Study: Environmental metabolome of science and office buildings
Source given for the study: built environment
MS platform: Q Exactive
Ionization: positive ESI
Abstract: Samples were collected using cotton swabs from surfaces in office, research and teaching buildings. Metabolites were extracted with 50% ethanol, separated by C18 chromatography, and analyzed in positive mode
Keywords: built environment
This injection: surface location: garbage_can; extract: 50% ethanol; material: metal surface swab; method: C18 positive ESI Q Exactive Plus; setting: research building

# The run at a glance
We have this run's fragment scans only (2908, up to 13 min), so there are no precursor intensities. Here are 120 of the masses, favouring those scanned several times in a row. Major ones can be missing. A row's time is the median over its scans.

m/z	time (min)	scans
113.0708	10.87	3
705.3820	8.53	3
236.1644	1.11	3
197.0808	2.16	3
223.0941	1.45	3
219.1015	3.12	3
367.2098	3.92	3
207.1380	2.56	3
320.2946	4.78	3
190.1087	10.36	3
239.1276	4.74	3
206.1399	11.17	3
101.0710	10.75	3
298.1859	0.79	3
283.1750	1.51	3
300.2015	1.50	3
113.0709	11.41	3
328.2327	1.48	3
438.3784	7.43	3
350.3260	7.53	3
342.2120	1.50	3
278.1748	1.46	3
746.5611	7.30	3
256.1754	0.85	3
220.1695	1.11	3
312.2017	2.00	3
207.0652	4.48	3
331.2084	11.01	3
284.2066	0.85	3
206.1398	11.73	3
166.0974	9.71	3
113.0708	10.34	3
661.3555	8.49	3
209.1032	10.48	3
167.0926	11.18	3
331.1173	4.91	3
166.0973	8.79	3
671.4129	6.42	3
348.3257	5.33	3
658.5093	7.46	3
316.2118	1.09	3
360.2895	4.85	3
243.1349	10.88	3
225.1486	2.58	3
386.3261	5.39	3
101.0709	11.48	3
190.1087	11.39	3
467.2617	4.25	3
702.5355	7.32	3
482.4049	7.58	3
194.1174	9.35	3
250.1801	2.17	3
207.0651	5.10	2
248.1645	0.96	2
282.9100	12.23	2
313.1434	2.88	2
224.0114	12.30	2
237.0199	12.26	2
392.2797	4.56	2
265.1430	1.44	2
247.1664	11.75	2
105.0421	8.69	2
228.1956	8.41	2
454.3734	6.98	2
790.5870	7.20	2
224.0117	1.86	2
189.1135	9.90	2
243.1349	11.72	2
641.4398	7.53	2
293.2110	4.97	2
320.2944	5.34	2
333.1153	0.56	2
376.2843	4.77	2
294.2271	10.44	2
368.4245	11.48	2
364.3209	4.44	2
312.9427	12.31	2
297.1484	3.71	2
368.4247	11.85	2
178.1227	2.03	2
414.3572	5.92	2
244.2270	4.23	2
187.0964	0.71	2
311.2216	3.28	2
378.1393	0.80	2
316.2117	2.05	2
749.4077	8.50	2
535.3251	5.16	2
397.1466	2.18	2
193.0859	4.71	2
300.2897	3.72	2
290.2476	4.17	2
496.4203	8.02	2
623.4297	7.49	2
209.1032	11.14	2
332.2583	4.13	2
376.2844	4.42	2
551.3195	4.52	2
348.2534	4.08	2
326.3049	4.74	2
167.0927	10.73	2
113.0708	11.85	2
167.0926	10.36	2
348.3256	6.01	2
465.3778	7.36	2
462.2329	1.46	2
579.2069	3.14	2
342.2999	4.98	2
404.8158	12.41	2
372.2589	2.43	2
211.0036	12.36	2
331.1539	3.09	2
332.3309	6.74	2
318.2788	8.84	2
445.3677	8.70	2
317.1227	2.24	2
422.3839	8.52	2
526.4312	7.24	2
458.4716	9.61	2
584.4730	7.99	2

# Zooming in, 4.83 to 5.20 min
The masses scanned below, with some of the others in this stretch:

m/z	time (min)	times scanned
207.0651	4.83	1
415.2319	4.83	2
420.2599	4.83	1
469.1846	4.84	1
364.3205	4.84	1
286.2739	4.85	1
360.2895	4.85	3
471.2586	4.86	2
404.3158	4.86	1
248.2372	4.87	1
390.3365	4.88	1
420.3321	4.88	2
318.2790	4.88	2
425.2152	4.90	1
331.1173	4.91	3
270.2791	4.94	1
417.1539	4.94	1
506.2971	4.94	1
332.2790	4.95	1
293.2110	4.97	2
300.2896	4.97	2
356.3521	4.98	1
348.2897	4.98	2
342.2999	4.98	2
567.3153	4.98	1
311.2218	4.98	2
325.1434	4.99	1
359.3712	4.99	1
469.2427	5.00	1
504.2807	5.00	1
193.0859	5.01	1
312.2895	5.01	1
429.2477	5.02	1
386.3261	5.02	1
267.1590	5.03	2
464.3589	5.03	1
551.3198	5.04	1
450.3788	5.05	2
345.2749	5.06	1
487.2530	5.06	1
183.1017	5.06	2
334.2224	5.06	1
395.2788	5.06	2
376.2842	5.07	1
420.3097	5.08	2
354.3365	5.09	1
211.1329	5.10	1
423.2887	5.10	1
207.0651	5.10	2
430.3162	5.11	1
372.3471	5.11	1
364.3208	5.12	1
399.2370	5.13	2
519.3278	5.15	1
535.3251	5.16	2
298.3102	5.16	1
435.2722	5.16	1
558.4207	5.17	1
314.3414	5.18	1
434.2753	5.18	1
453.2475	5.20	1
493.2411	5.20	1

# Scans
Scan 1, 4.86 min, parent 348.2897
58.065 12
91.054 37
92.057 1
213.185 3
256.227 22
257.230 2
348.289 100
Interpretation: Ion formula C22H38NO2+; adduct and structure open. (p = 1.00).
Annotated peaks:
  58.065: C3H8N+
  91.054: C7H7+
  213.185: C13H25O2+
  256.227: C15H30NO2+ loss of C7H8
  348.289: precursor

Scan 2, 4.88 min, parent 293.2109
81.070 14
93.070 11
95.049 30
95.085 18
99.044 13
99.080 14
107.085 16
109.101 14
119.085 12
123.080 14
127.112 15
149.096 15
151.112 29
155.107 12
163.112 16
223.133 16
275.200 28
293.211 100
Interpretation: Ion formula C18H29O3+; adduct and structure open. (p = 1.00).
Annotated peaks:
  81.070: C6H9+
  93.070: C7H9+
  95.049: C6H7O+
  95.085: C7H11+
  99.044: C5H7O2+
  99.080: C6H11O+
  107.085: C8H11+
  109.101: C8H13+
  119.085: C9H11+
  123.080: C8H11O+
  127.112: C8H15O+
  149.096: C10H13O+
  151.112: C10H15O+
  155.107: C9H15O2+
  163.112: C11H15O+
  223.133: C13H19O3+ loss of C5H10
  275.200: C18H27O2+ loss of H2O
  293.211: precursor

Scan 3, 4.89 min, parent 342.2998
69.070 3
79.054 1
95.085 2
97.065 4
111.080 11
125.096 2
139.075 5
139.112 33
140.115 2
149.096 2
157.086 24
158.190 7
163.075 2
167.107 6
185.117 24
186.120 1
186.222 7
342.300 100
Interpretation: C20H40NO3+; most likely C20H39NO3 as [M+H]+. No structure assigned. (p = 0.79).
Annotated peaks:
  69.070: C5H9+
  79.054: C6H7+
  95.085: C7H11+
  97.065: C6H9O+
  111.080: C7H11O+
  125.096: C8H13O+
  139.075: C8H11O2+
  139.112: C9H15O+
  149.096: C10H13O+
  157.086: C8H13O3+
  158.190: C10H24N+
  167.107: C10H15O2+
  185.117: C10H17O3+
  186.222: C12H28N+
  342.300: precursor

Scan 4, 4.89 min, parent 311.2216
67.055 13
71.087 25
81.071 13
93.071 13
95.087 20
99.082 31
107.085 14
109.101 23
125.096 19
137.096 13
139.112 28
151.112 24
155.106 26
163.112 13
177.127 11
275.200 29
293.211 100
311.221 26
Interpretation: Ion formula C18H31O4+; adduct and structure open. (p = 1.00).
Annotated peaks:
  107.085: C8H11+
  109.101: C8H13+
  125.096: C8H13O+
  137.096: C9H13O+
  139.112: C9H15O+
  151.112: C10H15O+
  155.106: C9H15O2+
  163.112: C11H15O+
  177.127: C12H17O+
  275.200: C18H27O2+ loss of 2 H2O
  293.211: C18H29O3+ loss of H2O
  311.221: precursor

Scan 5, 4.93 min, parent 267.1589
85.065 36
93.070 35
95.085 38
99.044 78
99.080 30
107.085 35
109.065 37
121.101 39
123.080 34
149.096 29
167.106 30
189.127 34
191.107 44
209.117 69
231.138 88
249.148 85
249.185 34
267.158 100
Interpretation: Ion formula C15H23O4+; adduct and structure open. (p = 1.00).
Annotated peaks:
  85.065: C5H9O+
  93.070: C7H9+
  95.085: C7H11+
  99.044: C5H7O2+
  99.080: C6H11O+
  107.085: C8H11+
  109.065: C7H9O+
  121.101: C9H13+
  123.080: C8H11O+
  149.096: C10H13O+
  167.106: C10H15O2+
  189.127: C13H17O+ loss of C2H6O3
  191.107: C12H15O2+ loss of C3H8O2
  209.117: C12H17O3+ loss of C3H6O
  231.138: C15H19O2+ loss of 2 H2O
  249.148: C15H21O3+ loss of H2O
  267.158: precursor

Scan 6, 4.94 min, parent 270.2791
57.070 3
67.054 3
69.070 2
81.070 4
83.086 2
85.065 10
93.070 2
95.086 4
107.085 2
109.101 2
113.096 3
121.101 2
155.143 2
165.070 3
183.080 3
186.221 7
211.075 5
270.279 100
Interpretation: Ion formula probably C17H36NO+. May be an in-source fragment. (p = 0.82).
Annotated peaks:
  57.070: C4H9+
  67.054: C5H7+
  69.070: C5H9+
  81.070: C6H9+
  83.086: C6H11+
  85.065: C5H9O+
  93.070: C7H9+
  95.086: C7H11+
  107.085: C8H11+
  109.101: C8H13+
  113.096: C7H13O+
  121.101: C9H13+
  155.143: C10H19O+
  186.221: C12H28N+ loss of C5H8O
  270.279: precursor

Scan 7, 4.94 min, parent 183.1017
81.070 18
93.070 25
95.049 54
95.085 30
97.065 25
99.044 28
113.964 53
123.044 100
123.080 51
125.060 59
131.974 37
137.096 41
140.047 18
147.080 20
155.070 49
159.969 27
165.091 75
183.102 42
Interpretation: Ion formula C10H15O3+; adduct and structure open. (p = 1.00).
Annotated peaks:
  81.070: C6H9+
  93.070: C7H9+ loss of C3H6O3
  95.049: C6H7O+ loss of C4H8O2
  95.085: C7H11+ loss of C3H4O3
  97.065: C6H9O+ loss of C4H6O2
  99.044: C5H7O2+ loss of C5H8O
  123.044: C7H7O2+ loss of C3H8O
  123.080: C8H11O+ loss of C2H4O2
  125.060: C7H9O2+ loss of C3H6O
  137.096: C9H13O+ loss of CH2O2
  140.047: C7H8O3+•
  147.080: C10H11O+ loss of 2 H2O
  155.070: C8H11O3+ loss of C2H4
  165.091: C10H13O2+ loss of H2O
  183.102: precursor

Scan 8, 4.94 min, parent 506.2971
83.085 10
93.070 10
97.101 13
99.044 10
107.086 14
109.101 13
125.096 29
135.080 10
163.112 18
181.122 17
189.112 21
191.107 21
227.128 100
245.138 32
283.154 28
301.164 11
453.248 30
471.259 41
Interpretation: C24H44NO10+; most likely C24H40O10 as [M+NH4]+. No structure assigned. (p = 0.87).
Annotated peaks:
  83.085: C6H11+
  93.070: C7H9+
  97.101: C7H13+
  99.044: C5H7O2+
  107.086: C8H11+
  109.101: C8H13+
  125.096: C8H13O+
  135.080: C9H11O+
  163.112: C11H15O+
  181.122: C11H17O2+
  189.112: C9H17O4+
  191.107: C12H15O2+
  227.128: C12H19O4+
  245.138: C12H21O5+
  283.154: C15H23O5+
  301.164: C15H25O6+
  453.248: C24H37O8+ loss of 2 H2O + NH3
  471.259: C24H39O9+ loss of H2O + NH3

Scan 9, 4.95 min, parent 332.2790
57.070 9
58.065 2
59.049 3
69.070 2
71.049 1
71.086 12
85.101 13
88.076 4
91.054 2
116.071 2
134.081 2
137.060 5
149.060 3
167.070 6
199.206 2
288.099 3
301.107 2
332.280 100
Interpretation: Ion formula probably C18H38NO4+. (p = 0.61).
Annotated peaks:
  57.070: C4H9+
  58.065: C3H8N+
  59.049: C3H7O+
  69.070: C5H9+
  71.049: C4H7O+
  71.086: C5H11+
  85.101: C6H13+
  88.076: C4H10NO+
  91.054: C7H7+
  116.071: C5H10NO2+
  134.081: C5H12NO3+
  137.060: C8H9O2+
  199.206: C13H27O+
  332.280: precursor

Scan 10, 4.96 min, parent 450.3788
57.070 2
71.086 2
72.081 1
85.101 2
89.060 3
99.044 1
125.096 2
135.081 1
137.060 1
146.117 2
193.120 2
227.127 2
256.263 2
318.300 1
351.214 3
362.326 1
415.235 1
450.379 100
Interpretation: Small ions: 146.117 C7H16NO2+, 135.081 C9H11O+, 125.096 C8H13O+, 99.044 C5H7O2+, 89.060 C4H9O2+, 85.101 C6H13+, 72.081 C4H10N+, 71.086 C5H11+, 57.070 C4H9+. Possible markers: 89.060 (polyethylene glycol unit). No confident formula. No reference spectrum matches.

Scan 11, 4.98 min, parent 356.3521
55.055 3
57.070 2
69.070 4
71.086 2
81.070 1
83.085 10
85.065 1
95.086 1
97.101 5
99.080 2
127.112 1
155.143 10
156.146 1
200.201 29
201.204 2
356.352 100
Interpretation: Ion formula probably C22H46NO2+. (p = 0.88).
Annotated peaks:
  55.055: C4H7+
  57.070: C4H9+
  69.070: C5H9+
  71.086: C5H11+
  83.085: C6H11+
  85.065: C5H9O+
  97.101: C7H13+
  99.080: C6H11O+
  155.143: C10H19O+
  200.201: C12H26NO+
  356.352: precursor

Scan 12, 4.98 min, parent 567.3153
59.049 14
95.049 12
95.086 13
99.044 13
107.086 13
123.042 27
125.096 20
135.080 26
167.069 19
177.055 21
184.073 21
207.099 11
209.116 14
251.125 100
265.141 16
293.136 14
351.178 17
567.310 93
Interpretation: Small ions: 135.080 C9H11O+, 125.096 C8H13O+, 107.086 C8H11+, 99.044 C5H7O2+, 95.086 C7H11+, 95.049 C6H7O+, 59.049 C3H7O+. No confident formula. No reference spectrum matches.

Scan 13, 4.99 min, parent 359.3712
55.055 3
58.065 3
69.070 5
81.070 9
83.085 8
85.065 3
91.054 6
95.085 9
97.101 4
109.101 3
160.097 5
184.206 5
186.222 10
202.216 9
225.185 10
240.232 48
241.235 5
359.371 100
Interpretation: Small ions: 109.101 C8H13+, 97.101 C7H13+, 95.085 C7H11+, 91.054 C7H7+, 85.065 C5H9O+, 83.085 C6H11+, 81.070 C6H9+, 69.070 C5H9+, 58.065 C3H8N+, 55.055 C4H7+. No confident formula. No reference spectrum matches.

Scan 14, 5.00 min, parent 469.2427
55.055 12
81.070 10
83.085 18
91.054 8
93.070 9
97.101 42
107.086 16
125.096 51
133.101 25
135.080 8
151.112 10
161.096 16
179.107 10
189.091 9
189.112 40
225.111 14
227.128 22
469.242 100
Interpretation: Ion formula probably C24H37O9+. (p = 0.57).
Annotated peaks:
  55.055: C4H7+
  81.070: C6H9+
  83.085: C6H11+
  91.054: C7H7+
  93.070: C7H9+
  97.101: C7H13+
  107.086: C8H11+
  125.096: C8H13O+
  133.101: C10H13+
  135.080: C9H11O+
  151.112: C10H15O+
  161.096: C11H13O+
  179.107: C11H15O2+
  189.091: C12H13O2+
  189.112: C9H17O4+
  225.111: C12H17O4+
  227.128: C12H19O4+
  469.242: precursor

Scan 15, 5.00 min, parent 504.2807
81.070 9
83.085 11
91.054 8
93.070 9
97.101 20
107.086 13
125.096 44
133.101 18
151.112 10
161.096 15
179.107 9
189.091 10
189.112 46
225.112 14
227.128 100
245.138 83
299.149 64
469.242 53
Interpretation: C24H42NO10+; most likely C24H38O10 as [M+NH4]+. No structure assigned. A better scan would help confirm this. (p = 0.85).
Annotated peaks:
  81.070: C6H9+
  83.085: C6H11+
  91.054: C7H7+
  93.070: C7H9+
  97.101: C7H13+
  107.086: C8H11+
  125.096: C8H13O+
  133.101: C10H13+
  151.112: C10H15O+
  161.096: C11H13O+
  179.107: C11H15O2+
  189.091: C12H13O2+
  189.112: C9H17O4+
  225.112: C12H17O4+
  227.128: C12H19O4+
  245.138: C12H21O5+
  299.149: C15H23O6+
  469.242: C24H37O9+ loss of H2O + NH3

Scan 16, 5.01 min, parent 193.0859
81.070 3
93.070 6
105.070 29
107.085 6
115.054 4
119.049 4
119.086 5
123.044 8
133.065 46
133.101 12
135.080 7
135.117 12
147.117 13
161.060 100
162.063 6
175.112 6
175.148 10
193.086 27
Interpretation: Ion formula C11H13O3+; adduct and structure open. (p = 1.00).
Annotated peaks:
  93.070: C7H9+
  105.070: C8H9+ loss of C3H4O3
  107.085: C8H11+ loss of C3H2O3
  119.086: C9H11+ loss of C2H2O3
  123.044: C7H7O2+ loss of C4H6O
  133.065: C9H9O+ loss of C2H4O2
  135.080: C9H11O+ loss of C2H2O2
  161.060: C10H9O2+ loss of CH4O
  193.086: precursor

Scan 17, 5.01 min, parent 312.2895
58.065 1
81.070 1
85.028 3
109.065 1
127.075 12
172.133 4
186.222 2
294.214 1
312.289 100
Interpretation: C19H38NO2+; most likely C19H38NO2 as [M]+. No structure assigned. (p = 0.82).
Annotated peaks:
  58.065: C3H8N+
  81.070: C6H9+
  85.028: C4H5O2+
  109.065: C7H9O+
  127.075: C7H11O2+
  172.133: C9H18NO2+
  186.222: C12H28N+
  312.289: precursor

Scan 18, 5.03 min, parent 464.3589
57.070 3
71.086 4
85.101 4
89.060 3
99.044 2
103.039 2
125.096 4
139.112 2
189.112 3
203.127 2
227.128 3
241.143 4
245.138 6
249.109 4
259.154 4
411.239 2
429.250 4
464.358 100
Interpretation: Small ions: 139.112 C9H15O+, 125.096 C8H13O+, 103.039 C4H7O3+, 99.044 C5H7O2+, 89.060 C4H9O2+, 85.101 C6H13+, 71.086 C5H11+, 57.070 C4H9+. Possible markers: 89.060 (polyethylene glycol unit). Tentative formulas, best first: C24H50NO7+ 0.25. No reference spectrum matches.

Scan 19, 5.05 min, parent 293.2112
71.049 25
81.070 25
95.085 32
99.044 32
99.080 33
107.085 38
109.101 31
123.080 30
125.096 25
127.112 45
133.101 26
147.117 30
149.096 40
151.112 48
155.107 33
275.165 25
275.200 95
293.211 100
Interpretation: Ion formula C18H29O3+; adduct and structure open. (p = 1.00).
Annotated peaks:
  71.049: C4H7O+
  81.070: C6H9+
  95.085: C7H11+
  99.044: C5H7O2+
  99.080: C6H11O+
  107.085: C8H11+
  109.101: C8H13+
  123.080: C8H11O+
  125.096: C8H13O+
  127.112: C8H15O+
  133.101: C10H13+
  147.117: C11H15+
  149.096: C10H13O+
  151.112: C10H15O+
  155.107: C9H15O2+
  275.200: C18H27O2+ loss of H2O
  293.211: precursor

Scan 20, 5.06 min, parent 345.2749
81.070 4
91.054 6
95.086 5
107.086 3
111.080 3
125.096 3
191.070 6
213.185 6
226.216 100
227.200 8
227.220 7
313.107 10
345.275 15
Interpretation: [M+H]+ of C18H36N2O4; a weak lead is CCCCCCCCCCCC(=O)NCCN(CCO)CC(=O)O or something close to it. (p = 0.58). Class: Carboxylic acids and derivatives.
Annotated peaks:
  81.070: C6H9+
  91.054: C7H7+
  95.086: C7H11+
  213.185: C13H25O2+
  226.216: C14H28NO+
  227.200: C14H27O2+
  345.275: precursor

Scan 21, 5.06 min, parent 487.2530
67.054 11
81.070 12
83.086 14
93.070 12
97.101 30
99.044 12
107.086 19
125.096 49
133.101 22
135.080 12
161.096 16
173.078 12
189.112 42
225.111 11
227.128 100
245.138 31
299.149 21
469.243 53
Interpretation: Elutes with scan 15, and together they fit one molecule, C24H38O10, as [M+NH4]+ there and [M+H]+ here. The ion is then C24H39O10+.
Annotated peaks:
  67.054: C5H7+
  81.070: C6H9+
  83.086: C6H11+
  93.070: C7H9+
  97.101: C7H13+
  99.044: C5H7O2+
  107.086: C8H11+
  125.096: C8H13O+
  133.101: C10H13+
  135.080: C9H11O+
  161.096: C11H13O+
  189.112: C9H17O4+
  225.111: C12H17O4+
  227.128: C12H19O4+
  245.138: C12H21O5+
  299.149: C15H23O6+
  469.243: C24H37O9+ loss of H2O

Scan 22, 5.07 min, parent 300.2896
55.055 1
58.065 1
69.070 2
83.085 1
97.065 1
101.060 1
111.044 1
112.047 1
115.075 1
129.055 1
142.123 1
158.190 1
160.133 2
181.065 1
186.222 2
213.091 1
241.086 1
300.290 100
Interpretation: [M]+ of C18H38NO2; a weak lead is 6-[decyl(dimethyl)azaniumyl]hexanoate, CCCCCCCCCC[N+](C)(C)CCCCCC(=O)[O-] or something close to it. (p = 0.58). Class: Fatty Acyls.
Annotated peaks:
  55.055: C4H7+
  58.065: C3H8N+
  69.070: C5H9+
  83.085: C6H11+
  97.065: C6H9O+
  101.060: C5H9O2+
  115.075: C6H11O2+
  142.123: C8H16NO+
  158.190: C10H24N+
  160.133: C8H18NO2+
  186.222: C12H28N+
  300.290: precursor

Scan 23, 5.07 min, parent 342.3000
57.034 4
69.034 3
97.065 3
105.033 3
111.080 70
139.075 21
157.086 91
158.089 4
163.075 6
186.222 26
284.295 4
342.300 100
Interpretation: Ion formula probably C20H40NO3+. Another ion of the same compound would help confirm this. (p = 0.52).
Annotated peaks:
  57.034: C3H5O+
  111.080: C7H11O+
  139.075: C8H11O2+
  157.086: C8H13O3+
  186.222: C12H28N+
  284.295: C18H38NO+ loss of C2H2O2
  342.300: precursor

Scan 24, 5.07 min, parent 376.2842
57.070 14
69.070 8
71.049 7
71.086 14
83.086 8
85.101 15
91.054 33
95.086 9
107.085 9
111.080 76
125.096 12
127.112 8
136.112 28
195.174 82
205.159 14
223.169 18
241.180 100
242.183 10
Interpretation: Ion formula C23H38NO3+; adduct and structure open. (p = 0.99).
Annotated peaks:
  57.070: C4H9+
  69.070: C5H9+
  71.049: C4H7O+
  71.086: C5H11+
  83.086: C6H11+
  85.101: C6H13+
  91.054: C7H7+
  95.086: C7H11+
  107.085: C8H11+
  111.080: C7H11O+
  125.096: C8H13O+
  127.112: C8H15O+
  136.112: C9H14N+
  195.174: C13H23O+
  205.159: C14H21O+
  223.169: C14H23O2+
  241.180: C14H25O3+

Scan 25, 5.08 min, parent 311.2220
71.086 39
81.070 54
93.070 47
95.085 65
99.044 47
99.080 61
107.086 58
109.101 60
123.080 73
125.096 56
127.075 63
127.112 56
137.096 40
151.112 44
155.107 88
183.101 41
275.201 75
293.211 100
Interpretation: Ion formula C18H31O4+; adduct and structure open. (p = 1.00).
Annotated peaks:
  71.086: C5H11+
  81.070: C6H9+
  93.070: C7H9+
  95.085: C7H11+
  99.044: C5H7O2+
  99.080: C6H11O+
  107.086: C8H11+
  109.101: C8H13+
  123.080: C8H11O+
  125.096: C8H13O+
  127.075: C7H11O2+
  127.112: C8H15O+
  137.096: C9H13O+
  151.112: C10H15O+
  155.107: C9H15O2+
  183.101: C10H15O3+
  275.201: C18H27O2+ loss of 2 H2O
  293.211: C18H29O3+ loss of H2O

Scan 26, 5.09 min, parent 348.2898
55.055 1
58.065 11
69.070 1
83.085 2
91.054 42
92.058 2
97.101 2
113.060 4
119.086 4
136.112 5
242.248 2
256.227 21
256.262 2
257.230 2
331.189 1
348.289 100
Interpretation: C22H38NO2+; most likely C22H38NO2 as [M]+. No structure assigned. (p = 0.94).
Annotated peaks:
  58.065: C3H8N+
  83.085: C6H11+
  91.054: C7H7+
  113.060: C6H9O2+
  119.086: C9H11+
  136.112: C9H14N+
  256.227: C15H30NO2+ loss of C7H8
  348.289: precursor
Candidates for C22H38NO2 [M]+, with the chance of each:
  C[N+](C)(CCCCCCCCCCCCC(=O)O)Cc1ccccc1 (in silico): 19%
  something else: 81%

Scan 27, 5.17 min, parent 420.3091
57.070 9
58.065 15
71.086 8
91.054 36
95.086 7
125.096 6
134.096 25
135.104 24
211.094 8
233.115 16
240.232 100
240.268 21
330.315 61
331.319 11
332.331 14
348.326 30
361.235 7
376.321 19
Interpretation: Small ions: 134.096 C9H12N+, 125.096 C8H13O+, 95.086 C7H11+, 91.054 C7H7+, 71.086 C5H11+, 58.065 C3H8N+, 57.070 C4H9+. Possible markers: 91.054 (benzyl or tropylium). No confident formula. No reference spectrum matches.

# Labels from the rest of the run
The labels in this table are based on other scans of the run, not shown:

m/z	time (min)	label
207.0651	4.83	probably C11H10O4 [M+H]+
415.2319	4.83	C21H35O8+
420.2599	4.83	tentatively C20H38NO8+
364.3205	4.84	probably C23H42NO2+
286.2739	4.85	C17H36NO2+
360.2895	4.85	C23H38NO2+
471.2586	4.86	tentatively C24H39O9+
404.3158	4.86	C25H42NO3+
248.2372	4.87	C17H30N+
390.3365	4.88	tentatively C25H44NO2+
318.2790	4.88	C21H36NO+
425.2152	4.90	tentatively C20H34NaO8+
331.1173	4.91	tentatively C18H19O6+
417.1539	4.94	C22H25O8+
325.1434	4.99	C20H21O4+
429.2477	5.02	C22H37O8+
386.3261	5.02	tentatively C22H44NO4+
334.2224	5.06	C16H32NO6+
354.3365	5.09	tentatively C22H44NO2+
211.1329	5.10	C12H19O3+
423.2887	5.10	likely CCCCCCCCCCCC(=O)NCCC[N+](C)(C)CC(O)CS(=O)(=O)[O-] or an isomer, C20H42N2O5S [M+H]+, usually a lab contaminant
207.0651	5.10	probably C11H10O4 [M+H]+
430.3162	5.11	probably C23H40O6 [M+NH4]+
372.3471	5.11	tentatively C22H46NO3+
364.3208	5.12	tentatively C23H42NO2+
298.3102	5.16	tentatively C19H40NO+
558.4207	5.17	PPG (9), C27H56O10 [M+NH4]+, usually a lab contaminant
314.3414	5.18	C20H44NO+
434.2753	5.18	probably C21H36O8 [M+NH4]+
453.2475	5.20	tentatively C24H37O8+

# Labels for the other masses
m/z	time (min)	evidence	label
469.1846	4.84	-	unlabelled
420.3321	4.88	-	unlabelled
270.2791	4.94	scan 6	tentatively C17H36NO+
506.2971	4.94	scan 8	probably C24H40O10 [M+NH4]+
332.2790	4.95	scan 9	tentatively C18H38NO4+
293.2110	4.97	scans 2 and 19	C18H29O3+
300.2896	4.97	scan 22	tentatively 6-[decyl(dimethyl)azaniumyl]hexanoate or an isomer, C18H38NO2 [M]+
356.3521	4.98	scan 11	tentatively C22H46NO2+
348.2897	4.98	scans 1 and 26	probably C22H38NO2 [M]+
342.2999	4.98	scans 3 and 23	probably C20H39NO3 [M+H]+
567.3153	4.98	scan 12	unlabelled
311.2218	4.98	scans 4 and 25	C18H31O4+
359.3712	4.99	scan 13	unlabelled
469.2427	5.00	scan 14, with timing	probably [M+H-H2O]+ of the molecule that gives 504.2807 (C24H38O10)
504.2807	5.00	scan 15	probably C24H38O10 [M+NH4]+
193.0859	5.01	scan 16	C11H13O3+
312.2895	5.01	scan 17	probably C19H38NO2 [M]+
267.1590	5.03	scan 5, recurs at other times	C15H23O4+ (perhaps background, or a peak's tail)
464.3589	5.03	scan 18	unlabelled
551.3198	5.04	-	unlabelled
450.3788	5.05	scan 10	unlabelled
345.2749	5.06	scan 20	tentatively CCCCCCCCCCCC(=O)NCCN(CCO)CC(=O)O or an isomer, C18H36N2O4 [M+H]+, usually a lab contaminant
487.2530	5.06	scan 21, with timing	probably [M+H]+ of the molecule that gives 504.2807 (C24H38O10)
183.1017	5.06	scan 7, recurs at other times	C10H15O3+ (perhaps background, or a peak's tail)
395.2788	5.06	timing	probably [M+H-H2O]+ of the molecule that gives 430.3162 (C23H40O6)
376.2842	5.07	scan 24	C23H38NO3+
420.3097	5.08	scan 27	unlabelled
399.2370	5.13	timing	probably [M+H-H2O]+ of the molecule that gives 434.2753 (C21H36O8)
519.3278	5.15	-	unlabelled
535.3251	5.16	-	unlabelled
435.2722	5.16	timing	probably [M+Na]+ of the molecule that gives 430.3162 (C23H40O6)
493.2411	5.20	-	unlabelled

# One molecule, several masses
- At 5.00 min, 3 masses probably come from one molecule, C24H38O10: 504.2807 [M+NH4]+, 487.2530 [M+H]+ and 469.2427 [M+H-H2O]+.
- At 5.11 min, 3 masses probably come from one molecule, C23H40O6: 430.3162 [M+NH4]+, 435.2722 [M+Na]+ and 395.2788 [M+H-H2O]+.
- At 5.18 min, 2 masses probably come from one molecule, C21H36O8: 434.2753 [M+NH4]+ and 399.2370 [M+H-H2O]+.